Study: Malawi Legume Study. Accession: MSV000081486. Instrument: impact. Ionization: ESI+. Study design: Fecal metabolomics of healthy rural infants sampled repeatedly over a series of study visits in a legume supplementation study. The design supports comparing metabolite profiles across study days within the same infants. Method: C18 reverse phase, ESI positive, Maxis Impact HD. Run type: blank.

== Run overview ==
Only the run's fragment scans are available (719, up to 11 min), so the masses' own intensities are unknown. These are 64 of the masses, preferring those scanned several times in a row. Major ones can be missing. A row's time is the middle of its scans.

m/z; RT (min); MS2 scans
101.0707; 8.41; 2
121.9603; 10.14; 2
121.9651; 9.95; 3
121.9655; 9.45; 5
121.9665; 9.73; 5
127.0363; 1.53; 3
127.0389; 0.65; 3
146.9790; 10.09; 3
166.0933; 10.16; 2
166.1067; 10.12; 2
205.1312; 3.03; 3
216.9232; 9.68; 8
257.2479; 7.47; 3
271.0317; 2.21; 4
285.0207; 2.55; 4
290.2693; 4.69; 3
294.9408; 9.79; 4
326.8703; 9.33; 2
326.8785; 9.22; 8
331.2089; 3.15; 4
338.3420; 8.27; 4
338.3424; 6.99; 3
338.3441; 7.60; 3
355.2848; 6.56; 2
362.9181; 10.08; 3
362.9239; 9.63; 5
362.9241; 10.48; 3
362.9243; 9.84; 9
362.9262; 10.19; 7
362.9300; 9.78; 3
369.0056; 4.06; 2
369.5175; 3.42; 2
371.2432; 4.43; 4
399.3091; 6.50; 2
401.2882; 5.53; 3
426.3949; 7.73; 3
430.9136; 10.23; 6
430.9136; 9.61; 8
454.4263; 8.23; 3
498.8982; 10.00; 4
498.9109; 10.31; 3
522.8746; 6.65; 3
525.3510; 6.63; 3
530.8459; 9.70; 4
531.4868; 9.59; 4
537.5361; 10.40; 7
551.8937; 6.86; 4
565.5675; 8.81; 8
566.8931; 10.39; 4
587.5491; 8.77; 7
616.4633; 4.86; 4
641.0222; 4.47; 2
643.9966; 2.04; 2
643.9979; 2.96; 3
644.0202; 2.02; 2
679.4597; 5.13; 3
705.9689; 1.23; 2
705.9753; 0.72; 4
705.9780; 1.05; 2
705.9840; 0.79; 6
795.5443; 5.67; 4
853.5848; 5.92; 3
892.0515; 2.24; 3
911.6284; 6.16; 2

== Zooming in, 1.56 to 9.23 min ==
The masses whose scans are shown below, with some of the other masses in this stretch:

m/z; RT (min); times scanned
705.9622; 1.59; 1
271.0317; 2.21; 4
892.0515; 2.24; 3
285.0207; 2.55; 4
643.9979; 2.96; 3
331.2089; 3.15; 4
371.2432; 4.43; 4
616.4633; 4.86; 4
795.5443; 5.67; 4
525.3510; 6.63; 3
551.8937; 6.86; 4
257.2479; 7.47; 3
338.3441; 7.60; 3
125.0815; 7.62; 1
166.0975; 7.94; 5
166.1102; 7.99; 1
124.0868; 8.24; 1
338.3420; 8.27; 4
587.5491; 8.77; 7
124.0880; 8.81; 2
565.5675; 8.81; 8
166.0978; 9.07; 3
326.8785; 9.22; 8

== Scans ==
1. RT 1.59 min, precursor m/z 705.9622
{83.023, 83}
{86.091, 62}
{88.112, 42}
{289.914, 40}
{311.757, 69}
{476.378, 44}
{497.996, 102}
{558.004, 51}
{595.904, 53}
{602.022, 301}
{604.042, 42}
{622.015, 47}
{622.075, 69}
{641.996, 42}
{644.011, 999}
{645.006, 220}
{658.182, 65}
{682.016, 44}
Formula only (level 4): C14H16FN7O19P2, [M+K]+.
Annotated peaks: 83.023 = C3H3N2O+

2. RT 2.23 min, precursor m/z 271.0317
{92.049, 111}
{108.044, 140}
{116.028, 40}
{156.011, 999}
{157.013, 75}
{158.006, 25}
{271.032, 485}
Putatively sulfamethizole (C9H10N4O2S2, [M+H]+): c1cc(N)ccc1S(=O)(=O)Nc1nnc(C)s1. Class: Benzenoids > Benzene and substituted derivatives.
Annotated peaks: 271.032 = C9H11N4O2S2+ precursor; 156.011 = C6H6NO2S+ from *S(=O)(=O)c1ccc(N)cc1; 116.028 = C3H6N3S+ loss of C6H5NO2S; 108.044 = C6H6NO+ loss of C3H5N3OS2; 92.049 = C6H6N+ from *c1ccc(N)cc1

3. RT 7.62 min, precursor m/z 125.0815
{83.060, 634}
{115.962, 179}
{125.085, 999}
Likely formula C5H8N4 ([M+H]+, ion C5H9N4+). Estimated probability 0.93.
Annotated peaks: 83.060 = C4H7N2+ loss of CH2N2

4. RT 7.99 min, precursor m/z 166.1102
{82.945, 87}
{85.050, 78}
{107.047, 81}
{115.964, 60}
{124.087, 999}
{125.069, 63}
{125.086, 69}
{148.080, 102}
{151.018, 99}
Likely formula C7H11N5 ([M+H]+, ion C7H12N5+). Estimated probability 0.91.
Ranked candidates for C7H11N5 [M+H]+: 2-(4,6-dimethylpyrimidin-2-yl)guanidine, Cc1cc(C)nc(N=C(N)N)n1, p=21%; 2-(2,6-dimethylpyrimidin-4-yl)guanidine, Cc1cc(N=C(N)N)nc(C)n1, p=8%; none of these, p=71%
Annotated peaks: 124.087 = C6H10N3+ loss of CH2N2

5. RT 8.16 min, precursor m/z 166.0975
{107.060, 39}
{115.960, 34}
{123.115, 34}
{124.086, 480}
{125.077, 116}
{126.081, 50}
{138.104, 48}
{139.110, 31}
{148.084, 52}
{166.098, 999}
Likely formula C8H11N3O ([M+H]+, ion C8H12N3O+). Estimated probability 0.91.
Ranked candidates for C8H11N3O [M+H]+: N-(4,6-dimethylpyrimidin-2-yl)acetamide, CC(=O)Nc1nc(C)cc(C)n1, p=35%; N-(2,4-diaminophenyl)acetamide, CC(=O)Nc1ccc(N)cc1N, p=5%; none of these, p=60%
Annotated peaks: 166.098 = C8H12N3O+ precursor; 138.104 = C7H12N3+ loss of CO; 124.086 = C6H10N3+ loss of C2H2O; 107.060 = C6H7N2+ loss of C2H5NO

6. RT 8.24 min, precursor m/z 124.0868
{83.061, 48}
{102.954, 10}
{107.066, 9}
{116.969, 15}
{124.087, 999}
Ion formula C6H10N3+; adduct and structure open. Estimated probability 0.96.
Annotated peaks: 124.087 = C6H10N3+ precursor; 83.061 = C4H7N2+ loss of C2H3N

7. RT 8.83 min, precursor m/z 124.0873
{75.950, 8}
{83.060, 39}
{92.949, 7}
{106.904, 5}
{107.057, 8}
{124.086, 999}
Ion formula C6H10N3+; adduct and structure open. Estimated probability 1.00.
Annotated peaks: 124.086 = C6H10N3+ precursor; 83.060 = C4H7N2+ loss of C2H3N

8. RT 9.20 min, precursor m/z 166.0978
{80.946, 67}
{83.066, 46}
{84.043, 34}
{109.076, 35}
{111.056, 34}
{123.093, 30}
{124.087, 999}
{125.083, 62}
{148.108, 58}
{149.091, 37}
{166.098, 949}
Likely formula C8H11N3O ([M+H]+, ion C8H12N3O+). Estimated probability 0.96. Class: Organonitrogen compounds.
Ranked candidates for C8H11N3O [M+H]+: N-(2,5-dimethylpyrimidin-4-yl)acetamide, CC(=O)Nc1nc(C)ncc1C (in silico), p=8%; N-(2,6-dimethylpyrimidin-4-yl)acetamide, CC(=O)Nc1cc(C)nc(C)n1 (in silico), p=6%; N-(4,6-dimethylpyrimidin-2-yl)acetamide, CC(=O)Nc1nc(C)cc(C)n1, p=6%; none of these, p=80%
Annotated peaks: 166.098 = C8H12N3O+ precursor; 124.087 = C6H10N3+ loss of C2H2O

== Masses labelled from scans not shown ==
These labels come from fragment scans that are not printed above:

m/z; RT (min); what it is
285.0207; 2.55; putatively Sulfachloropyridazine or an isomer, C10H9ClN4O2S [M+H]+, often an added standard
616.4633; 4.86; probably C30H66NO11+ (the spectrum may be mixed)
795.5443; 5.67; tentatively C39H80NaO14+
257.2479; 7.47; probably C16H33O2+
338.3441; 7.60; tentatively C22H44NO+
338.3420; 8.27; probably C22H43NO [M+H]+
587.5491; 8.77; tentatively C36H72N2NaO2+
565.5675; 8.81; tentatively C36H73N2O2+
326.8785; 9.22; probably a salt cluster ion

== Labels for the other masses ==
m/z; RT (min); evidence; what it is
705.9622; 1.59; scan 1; probably C14H16FN7O19P2 [M+K]+
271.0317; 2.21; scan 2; putatively sulfamethizole, C9H10N4O2S2 [M+H]+, often an added standard
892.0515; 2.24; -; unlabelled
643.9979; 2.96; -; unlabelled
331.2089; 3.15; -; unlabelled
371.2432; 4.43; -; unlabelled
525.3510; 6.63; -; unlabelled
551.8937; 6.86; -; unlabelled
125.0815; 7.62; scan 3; probably C5H8N4 [M+H]+
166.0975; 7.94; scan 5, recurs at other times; probably C8H11N3O [M+H]+ (perhaps background, or a peak's tail)
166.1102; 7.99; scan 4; probably C7H11N5 [M+H]+
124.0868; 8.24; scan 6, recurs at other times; C6H10N3+ (perhaps background, or a peak's tail)
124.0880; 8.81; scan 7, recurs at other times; C6H10N3+ (perhaps background, or a peak's tail)
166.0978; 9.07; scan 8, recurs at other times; probably C8H11N3O [M+H]+ (perhaps background, or a peak's tail)